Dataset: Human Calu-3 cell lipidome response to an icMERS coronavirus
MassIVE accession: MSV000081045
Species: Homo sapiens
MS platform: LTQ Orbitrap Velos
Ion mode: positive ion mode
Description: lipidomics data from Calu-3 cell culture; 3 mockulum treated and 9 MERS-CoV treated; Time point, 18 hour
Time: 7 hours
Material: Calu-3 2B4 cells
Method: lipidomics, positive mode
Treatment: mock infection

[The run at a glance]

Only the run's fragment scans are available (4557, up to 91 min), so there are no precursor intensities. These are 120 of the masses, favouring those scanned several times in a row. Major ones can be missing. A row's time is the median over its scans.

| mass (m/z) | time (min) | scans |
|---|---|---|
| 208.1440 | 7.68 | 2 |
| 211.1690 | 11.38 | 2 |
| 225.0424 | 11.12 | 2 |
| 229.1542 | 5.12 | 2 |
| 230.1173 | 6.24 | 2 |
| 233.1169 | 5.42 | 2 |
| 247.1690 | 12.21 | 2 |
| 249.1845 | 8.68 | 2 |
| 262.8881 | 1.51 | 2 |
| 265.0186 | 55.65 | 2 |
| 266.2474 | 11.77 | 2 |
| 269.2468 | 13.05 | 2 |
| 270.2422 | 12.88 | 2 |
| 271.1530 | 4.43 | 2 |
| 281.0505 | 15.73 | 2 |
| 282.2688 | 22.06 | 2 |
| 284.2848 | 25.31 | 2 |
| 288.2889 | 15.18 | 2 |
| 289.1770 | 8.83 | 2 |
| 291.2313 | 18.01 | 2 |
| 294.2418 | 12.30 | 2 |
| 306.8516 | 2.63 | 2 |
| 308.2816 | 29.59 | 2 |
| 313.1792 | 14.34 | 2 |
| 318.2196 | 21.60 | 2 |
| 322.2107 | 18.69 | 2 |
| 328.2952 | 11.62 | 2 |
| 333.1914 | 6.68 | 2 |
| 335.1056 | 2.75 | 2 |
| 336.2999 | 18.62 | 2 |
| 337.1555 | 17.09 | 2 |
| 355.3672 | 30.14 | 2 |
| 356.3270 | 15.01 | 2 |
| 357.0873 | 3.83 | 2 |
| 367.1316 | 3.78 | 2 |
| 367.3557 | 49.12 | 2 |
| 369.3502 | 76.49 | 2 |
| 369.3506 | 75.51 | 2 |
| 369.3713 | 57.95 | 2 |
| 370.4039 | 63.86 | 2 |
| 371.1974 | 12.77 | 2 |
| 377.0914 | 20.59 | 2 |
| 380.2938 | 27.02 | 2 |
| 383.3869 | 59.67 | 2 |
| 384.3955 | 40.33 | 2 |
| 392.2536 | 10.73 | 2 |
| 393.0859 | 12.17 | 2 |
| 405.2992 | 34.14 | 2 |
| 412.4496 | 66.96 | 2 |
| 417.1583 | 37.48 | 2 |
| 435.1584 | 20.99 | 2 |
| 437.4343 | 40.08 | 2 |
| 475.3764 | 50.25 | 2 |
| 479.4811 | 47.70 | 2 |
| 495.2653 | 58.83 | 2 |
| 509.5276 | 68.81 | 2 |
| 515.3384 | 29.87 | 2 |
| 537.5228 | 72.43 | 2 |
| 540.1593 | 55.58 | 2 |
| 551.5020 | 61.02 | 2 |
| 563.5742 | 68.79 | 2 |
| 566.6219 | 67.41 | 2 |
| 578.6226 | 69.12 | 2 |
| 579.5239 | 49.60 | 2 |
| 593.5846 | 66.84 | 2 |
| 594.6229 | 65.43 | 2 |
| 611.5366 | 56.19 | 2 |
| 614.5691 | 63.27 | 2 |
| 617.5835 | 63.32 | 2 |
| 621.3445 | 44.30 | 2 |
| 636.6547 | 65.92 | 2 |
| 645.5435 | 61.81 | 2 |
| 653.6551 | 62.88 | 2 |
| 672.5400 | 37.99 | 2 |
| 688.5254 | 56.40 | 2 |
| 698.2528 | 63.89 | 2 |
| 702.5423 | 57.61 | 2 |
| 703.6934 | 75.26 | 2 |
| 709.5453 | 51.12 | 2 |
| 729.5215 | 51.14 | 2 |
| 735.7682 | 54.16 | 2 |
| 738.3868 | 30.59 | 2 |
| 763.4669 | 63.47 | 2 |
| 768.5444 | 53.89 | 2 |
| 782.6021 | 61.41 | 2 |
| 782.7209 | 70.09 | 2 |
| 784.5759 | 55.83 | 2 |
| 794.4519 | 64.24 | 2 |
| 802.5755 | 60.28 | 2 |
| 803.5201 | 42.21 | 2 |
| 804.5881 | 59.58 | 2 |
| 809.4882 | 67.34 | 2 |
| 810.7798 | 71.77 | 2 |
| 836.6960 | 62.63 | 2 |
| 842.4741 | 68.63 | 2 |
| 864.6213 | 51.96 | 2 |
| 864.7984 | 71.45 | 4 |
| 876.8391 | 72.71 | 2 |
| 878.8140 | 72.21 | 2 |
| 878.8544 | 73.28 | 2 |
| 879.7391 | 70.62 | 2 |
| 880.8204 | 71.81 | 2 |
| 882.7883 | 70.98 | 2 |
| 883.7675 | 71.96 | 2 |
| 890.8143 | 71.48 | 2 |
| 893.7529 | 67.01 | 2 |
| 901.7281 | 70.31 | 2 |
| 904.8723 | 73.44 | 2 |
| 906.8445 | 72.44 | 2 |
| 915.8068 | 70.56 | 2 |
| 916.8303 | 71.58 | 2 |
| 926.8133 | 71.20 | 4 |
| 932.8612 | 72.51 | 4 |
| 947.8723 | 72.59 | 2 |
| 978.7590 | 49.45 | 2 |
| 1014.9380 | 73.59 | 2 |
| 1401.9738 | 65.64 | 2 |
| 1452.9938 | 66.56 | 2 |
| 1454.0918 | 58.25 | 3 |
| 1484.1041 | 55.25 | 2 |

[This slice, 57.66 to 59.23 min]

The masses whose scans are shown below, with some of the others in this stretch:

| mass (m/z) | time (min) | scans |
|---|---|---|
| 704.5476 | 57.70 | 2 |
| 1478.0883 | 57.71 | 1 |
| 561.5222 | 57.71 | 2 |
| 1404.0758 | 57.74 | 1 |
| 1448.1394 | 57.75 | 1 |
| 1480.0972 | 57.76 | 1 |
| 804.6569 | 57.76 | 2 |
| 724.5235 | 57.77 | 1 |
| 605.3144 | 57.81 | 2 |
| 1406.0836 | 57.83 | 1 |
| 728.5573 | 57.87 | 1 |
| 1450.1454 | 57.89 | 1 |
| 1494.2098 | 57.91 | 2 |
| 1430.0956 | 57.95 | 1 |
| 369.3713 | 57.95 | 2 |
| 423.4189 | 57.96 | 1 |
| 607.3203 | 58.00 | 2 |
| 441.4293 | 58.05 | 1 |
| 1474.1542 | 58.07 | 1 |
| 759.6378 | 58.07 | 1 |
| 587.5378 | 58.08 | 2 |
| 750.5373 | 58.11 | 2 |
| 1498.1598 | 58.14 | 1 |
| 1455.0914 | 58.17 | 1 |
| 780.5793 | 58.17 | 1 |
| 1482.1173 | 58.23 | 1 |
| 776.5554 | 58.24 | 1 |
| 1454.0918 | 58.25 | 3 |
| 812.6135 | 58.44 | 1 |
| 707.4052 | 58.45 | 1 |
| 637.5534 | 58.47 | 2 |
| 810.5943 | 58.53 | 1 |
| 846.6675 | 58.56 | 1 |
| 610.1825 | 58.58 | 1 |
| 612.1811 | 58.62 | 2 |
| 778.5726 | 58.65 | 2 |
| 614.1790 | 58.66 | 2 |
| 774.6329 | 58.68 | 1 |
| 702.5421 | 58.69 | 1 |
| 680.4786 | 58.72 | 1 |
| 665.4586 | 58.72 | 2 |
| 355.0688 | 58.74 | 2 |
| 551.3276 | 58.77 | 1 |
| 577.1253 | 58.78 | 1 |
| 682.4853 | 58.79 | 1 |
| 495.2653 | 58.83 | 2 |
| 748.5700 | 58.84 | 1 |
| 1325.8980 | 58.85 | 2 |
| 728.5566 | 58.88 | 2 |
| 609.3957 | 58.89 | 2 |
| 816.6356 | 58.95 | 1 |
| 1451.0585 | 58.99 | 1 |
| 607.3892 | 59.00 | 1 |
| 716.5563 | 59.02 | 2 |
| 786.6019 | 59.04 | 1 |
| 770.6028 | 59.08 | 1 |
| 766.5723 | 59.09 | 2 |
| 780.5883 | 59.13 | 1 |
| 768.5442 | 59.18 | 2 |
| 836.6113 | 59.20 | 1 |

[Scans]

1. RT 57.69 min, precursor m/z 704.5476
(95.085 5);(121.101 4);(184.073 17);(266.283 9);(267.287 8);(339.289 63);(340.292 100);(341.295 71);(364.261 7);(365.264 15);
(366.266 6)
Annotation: Best ion formula, uncertain: C39H77NO7P+. The selected precursor is its M+2 isotope peak.

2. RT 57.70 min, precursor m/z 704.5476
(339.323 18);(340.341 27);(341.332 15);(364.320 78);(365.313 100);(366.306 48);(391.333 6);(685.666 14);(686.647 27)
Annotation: Best ion formula, uncertain: C39H77NO7P+. The selected precursor is its M+2 isotope peak.

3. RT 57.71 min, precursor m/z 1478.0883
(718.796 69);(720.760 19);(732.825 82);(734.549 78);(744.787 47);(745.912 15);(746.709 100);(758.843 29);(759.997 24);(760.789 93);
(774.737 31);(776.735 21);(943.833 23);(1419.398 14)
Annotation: Best ion formula, uncertain: C82H156N2NaO14P2+. Another ion of the same compound would help confirm this. Some main peaks are unassigned, so the spectrum may be mixed.

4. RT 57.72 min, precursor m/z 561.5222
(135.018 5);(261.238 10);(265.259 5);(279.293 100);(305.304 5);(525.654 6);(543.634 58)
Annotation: Best ion formula, uncertain: C37H69O3+. A better scan would help confirm this. Some main peaks are unassigned, so the spectrum may be mixed.

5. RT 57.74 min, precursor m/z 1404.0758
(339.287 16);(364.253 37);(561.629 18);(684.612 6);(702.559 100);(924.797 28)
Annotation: The ion is C78H153N2O14P2+. Another ion of the same compound would help confirm this. Some main peaks are unassigned, so the spectrum may be mixed.

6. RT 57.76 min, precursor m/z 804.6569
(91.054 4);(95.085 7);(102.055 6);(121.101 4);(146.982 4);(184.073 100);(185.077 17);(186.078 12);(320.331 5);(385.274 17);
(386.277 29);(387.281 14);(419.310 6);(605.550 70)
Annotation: Fragments with one fitting formula: 102.055 C4H8NO2+, 95.085 C7H11+.

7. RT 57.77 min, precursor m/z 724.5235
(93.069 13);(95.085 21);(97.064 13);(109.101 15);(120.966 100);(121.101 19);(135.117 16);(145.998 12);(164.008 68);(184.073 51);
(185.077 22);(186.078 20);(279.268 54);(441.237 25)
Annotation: The ion is C39H76NNaO7P+. Likely class: Glycerophospholipids.
Peaks:
  93.069 C7H9+
  95.085 C7H11+
  97.064 C6H9O+
  109.101 C8H13+
  121.101 C9H13+
  135.117 C10H15+
  145.998 C2H6NNaO3P+
  164.008 C2H8NNaO4P+
  279.268 C19H35O+
  441.237 C21H39NaO6P+

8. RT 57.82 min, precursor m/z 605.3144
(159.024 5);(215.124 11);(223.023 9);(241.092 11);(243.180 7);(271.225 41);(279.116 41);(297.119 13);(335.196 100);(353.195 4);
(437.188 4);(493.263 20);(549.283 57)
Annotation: The ion is C33H51O6P2+. A better scan would help confirm this.

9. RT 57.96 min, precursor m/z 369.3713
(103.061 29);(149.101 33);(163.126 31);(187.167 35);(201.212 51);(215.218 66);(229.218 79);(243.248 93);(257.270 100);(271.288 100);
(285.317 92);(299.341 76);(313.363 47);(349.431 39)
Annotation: Best ion formula, uncertain: C24H49O2+. A better scan would help confirm this. Some main peaks are unassigned, so the spectrum may be mixed.

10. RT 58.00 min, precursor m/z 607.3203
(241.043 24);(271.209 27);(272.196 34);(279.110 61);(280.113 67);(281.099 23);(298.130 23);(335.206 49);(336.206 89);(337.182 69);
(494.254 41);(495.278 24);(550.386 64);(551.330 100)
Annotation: Best ion formula, uncertain: C33H51O6P2+. The selected precursor is its M+2 isotope peak.

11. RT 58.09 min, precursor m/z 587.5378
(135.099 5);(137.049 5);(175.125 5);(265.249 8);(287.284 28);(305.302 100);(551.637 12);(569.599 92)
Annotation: Best ion formula, uncertain: C39H71O3+. A better scan would help confirm this. Some main peaks are unassigned, so the spectrum may be mixed.

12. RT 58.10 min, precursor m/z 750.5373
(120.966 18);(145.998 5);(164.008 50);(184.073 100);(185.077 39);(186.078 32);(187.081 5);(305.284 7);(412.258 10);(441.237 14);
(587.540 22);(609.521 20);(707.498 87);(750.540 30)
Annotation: Best ion formula, uncertain: C41H78NNaO7P+. Likely class: Glycerophospholipids. A better scan would help confirm this.
Peaks:
  145.998 C2H6NNaO3P+
  164.008 C2H8NNaO4P+
  305.284 C21H37O+
  412.258 C20H40NNaO4P+
  441.237 C21H39NaO6P+
  587.540 C39H71O3+
  609.521 C39H70NaO3+
  707.498 C39H73NaO7P+ loss of C2H5N
  750.540 C41H78NNaO7P+ (precursor)

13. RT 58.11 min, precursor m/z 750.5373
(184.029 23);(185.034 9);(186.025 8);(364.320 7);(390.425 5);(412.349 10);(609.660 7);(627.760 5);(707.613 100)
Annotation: Best ion formula, uncertain: C41H78NNaO7P+. A better scan would help confirm this. Some main peaks are unassigned, so the spectrum may be mixed.

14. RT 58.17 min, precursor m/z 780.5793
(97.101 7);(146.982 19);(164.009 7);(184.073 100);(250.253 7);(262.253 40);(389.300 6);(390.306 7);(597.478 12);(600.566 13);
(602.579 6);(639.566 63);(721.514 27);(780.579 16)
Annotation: Best ion formula, uncertain: C45H81NO7P+. The selected precursor is its M+2 isotope peak.

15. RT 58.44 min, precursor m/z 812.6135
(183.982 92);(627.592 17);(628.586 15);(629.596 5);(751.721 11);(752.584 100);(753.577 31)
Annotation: The ion is C46H87NO8P+. A better scan would help confirm this. Some main peaks are unassigned, so the spectrum may be mixed.

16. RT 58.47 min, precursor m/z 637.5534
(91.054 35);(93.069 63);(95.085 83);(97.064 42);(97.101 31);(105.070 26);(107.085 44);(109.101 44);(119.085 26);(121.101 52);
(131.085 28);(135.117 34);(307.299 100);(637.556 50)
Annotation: Best ion formula, uncertain: C43H73O3+.
Peaks:
  91.054 C7H7+
  93.069 C7H9+
  95.085 C7H11+
  97.064 C6H9O+
  97.101 C7H13+
  105.070 C8H9+
  107.085 C8H11+
  109.101 C8H13+
  119.085 C9H11+
  121.101 C9H13+
  131.085 C10H11+
  135.117 C10H15+
  307.299 C21H39O+
  637.556 C43H73O3+ (precursor)

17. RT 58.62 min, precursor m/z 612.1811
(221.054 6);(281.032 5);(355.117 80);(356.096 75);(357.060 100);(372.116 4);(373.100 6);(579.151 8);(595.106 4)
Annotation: Reads as siloxane background ion. A better scan would help confirm this.

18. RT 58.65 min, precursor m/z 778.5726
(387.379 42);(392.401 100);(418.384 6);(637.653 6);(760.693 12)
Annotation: The ion is C45H81NO7P+. Likely class: Glycerophospholipids. A better scan would help confirm this.

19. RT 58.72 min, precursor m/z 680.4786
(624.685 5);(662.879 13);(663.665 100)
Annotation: Best ion formula, uncertain: C42H67NO4P+. Another ion of the same compound would help confirm this. Some main peaks are unassigned, so the spectrum may be mixed.

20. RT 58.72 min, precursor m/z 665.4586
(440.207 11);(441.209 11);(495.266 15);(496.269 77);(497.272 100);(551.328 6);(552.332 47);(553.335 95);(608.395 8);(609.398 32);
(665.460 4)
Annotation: Best ion formula, uncertain: C42H64O4P+. The selected precursor is its M+2 isotope peak.

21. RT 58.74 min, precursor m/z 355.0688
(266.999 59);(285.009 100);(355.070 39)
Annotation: Reads as siloxane background ion.

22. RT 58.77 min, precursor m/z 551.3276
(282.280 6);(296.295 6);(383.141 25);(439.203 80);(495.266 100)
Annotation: [M+H]+ of C34H47O4P; best candidate, uncertain: bis(2,4-ditert-butylphenyl) phenyl phosphate, CC(C)(C)c1ccc(OP(=O)(Oc2ccccc2)Oc2ccc(C(C)(C)C)cc2C(C)(C)C)c(C(C)(C)C)c1. Likely class: Organic phosphoric acids and derivatives.
Structure candidates for C34H47O4P [M+H]+, most likely first:
  55% bis(2,4-ditert-butylphenyl) phenyl phosphate, CC(C)(C)c1ccc(OP(=O)(Oc2ccccc2)Oc2ccc(C(C)(C)C)cc2C(C)(C)C)c(C(C)(C)C)c1
  45% something else
Peaks:
  383.141 C22H24O4P+
  439.203 C26H32O4P+
  495.266 C30H40O4P+ loss of C4H8

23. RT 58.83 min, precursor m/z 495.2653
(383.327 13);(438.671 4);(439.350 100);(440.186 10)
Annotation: The ion is C30H40O4P+. A better scan would help confirm this. Some main peaks are unassigned, so the spectrum may be mixed.

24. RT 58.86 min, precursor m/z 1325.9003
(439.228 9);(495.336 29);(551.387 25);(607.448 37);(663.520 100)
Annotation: Best ion formula, uncertain: C84H127O8P2+. Another ion of the same compound would help confirm this. Some main peaks are unassigned, so the spectrum may be mixed.

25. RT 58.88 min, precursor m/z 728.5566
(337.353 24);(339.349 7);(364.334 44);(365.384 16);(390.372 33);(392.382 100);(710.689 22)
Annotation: Best ion formula, uncertain: C41H79NO7P+. A better scan would help confirm this. Some main peaks are unassigned, so the spectrum may be mixed.

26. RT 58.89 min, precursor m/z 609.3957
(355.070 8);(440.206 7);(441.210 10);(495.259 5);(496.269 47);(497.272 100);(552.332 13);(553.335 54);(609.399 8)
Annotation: Best ion formula, uncertain: C38H56O4P+. The selected precursor is its M+2 isotope peak.

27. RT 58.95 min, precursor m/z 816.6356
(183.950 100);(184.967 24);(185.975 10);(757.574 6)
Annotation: Best ion formula, uncertain: C46H89NO8P+. The selected precursor is its M+2 isotope peak.

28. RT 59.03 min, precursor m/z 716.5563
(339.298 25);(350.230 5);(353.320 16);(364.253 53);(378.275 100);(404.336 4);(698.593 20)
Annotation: C40H79NO7P+; most likely C40H78NO7P as [M+H]+. No structure assigned. Likely class: Glycerophospholipids. A better scan would help confirm this.
Peaks:
  353.320 C26H41+
  378.275 C19H41NO4P+

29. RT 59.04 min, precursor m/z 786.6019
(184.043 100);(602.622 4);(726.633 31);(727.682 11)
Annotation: Best ion formula, uncertain: C44H85NO8P+. A better scan would help confirm this.
Peaks:
  602.622 C41H80NO+

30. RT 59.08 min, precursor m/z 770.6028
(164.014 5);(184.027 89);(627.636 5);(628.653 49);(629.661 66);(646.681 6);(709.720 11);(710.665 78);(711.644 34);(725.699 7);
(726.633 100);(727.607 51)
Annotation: Best ion formula, uncertain: C44H85NO7P+. Some main peaks are unassigned, so the spectrum may be mixed.

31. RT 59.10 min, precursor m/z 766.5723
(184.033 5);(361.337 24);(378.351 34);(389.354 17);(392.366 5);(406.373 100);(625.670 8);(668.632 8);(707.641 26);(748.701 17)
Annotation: Best ion formula, uncertain: C44H81NO7P+. Likely class: Glycerophospholipids.

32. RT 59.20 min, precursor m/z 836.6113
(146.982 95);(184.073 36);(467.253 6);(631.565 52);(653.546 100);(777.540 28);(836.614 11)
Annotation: C46H88NNaO8P+; most likely C46H88NO8P as [M+Na]+. No structure assigned. Likely class: Glycerophospholipids. A better scan would help confirm this.
Peaks:
  146.982 C2H5NaO4P+
  467.253 C23H41NaO6P+
  777.540 C43H79NaO8P+ loss of C3H9N
  836.614 C46H88NNaO8P+ (precursor)

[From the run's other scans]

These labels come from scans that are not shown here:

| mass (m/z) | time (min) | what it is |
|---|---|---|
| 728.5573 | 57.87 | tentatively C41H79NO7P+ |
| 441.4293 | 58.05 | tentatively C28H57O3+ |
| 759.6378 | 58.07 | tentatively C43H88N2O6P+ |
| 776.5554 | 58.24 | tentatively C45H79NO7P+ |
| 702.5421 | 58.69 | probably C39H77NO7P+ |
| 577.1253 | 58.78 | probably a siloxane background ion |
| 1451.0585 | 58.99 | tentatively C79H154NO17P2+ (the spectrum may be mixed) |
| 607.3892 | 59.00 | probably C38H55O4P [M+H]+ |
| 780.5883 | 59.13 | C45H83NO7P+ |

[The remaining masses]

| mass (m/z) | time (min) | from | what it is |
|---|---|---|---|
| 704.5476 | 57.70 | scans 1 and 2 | perhaps an isotope peak of C39H77NO7P+ |
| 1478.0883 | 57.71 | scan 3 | tentatively C82H156N2NaO14P2+ (the spectrum may be mixed) |
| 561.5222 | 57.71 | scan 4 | tentatively C37H69O3+ (the spectrum may be mixed) |
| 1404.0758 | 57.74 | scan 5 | probably C78H153N2O14P2+ (the spectrum may be mixed) |
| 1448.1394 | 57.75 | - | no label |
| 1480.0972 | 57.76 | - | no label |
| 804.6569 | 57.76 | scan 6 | no label |
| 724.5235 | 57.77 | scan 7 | C39H76NNaO7P+ |
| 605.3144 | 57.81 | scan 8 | probably C33H51O6P2+ |
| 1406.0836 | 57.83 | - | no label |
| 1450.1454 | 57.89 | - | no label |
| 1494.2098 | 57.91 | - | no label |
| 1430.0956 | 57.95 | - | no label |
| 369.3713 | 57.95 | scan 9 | tentatively C24H49O2+ (the spectrum may be mixed) |
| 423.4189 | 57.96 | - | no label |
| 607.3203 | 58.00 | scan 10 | perhaps an isotope peak of C33H51O6P2+ |
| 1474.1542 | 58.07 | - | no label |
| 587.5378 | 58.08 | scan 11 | tentatively C39H71O3+ (the spectrum may be mixed) |
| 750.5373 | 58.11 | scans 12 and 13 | tentatively C41H78NNaO7P+ |
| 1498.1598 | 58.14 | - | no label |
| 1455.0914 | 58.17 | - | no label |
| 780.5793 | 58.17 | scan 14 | perhaps an isotope peak of C45H81NO7P+ |
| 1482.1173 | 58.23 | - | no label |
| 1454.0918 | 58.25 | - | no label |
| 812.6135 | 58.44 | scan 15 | probably C46H87NO8P+ (the spectrum may be mixed) |
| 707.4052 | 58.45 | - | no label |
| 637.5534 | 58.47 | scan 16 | tentatively C43H73O3+ |
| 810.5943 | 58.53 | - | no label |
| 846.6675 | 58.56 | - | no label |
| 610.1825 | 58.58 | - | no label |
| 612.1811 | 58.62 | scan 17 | probably a siloxane background ion |
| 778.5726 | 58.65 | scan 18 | probably C45H81NO7P+ |
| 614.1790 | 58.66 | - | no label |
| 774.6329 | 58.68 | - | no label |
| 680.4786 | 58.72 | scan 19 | tentatively C42H67NO4P+ (the spectrum may be mixed) |
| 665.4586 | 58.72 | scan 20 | perhaps an isotope peak of C42H64O4P+ |
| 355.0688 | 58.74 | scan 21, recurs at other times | probably a siloxane background ion (perhaps background, or a peak's tail) |
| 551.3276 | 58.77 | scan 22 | tentatively bis(2,4-ditert-butylphenyl) phenyl phosphate, C34H47O4P [M+H]+, usually a lab contaminant |
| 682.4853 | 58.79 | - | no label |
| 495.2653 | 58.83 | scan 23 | probably C30H40O4P+ (the spectrum may be mixed) |
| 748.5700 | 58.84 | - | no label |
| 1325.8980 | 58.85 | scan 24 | tentatively C84H127O8P2+ (the spectrum may be mixed) |
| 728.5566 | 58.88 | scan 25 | tentatively C41H79NO7P+ (the spectrum may be mixed) |
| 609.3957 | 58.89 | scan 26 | perhaps an isotope peak of C38H56O4P+ |
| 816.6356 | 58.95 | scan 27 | perhaps an isotope peak of C46H89NO8P+ |
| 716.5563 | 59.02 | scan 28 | probably C40H78NO7P [M+H]+ |
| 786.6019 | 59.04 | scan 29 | tentatively C44H85NO8P+ |
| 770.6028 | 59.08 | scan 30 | tentatively C44H85NO7P+ (the spectrum may be mixed) |
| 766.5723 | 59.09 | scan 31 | tentatively C44H81NO7P+ |
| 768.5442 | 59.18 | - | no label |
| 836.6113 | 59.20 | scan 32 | probably C46H88NO8P [M+Na]+ |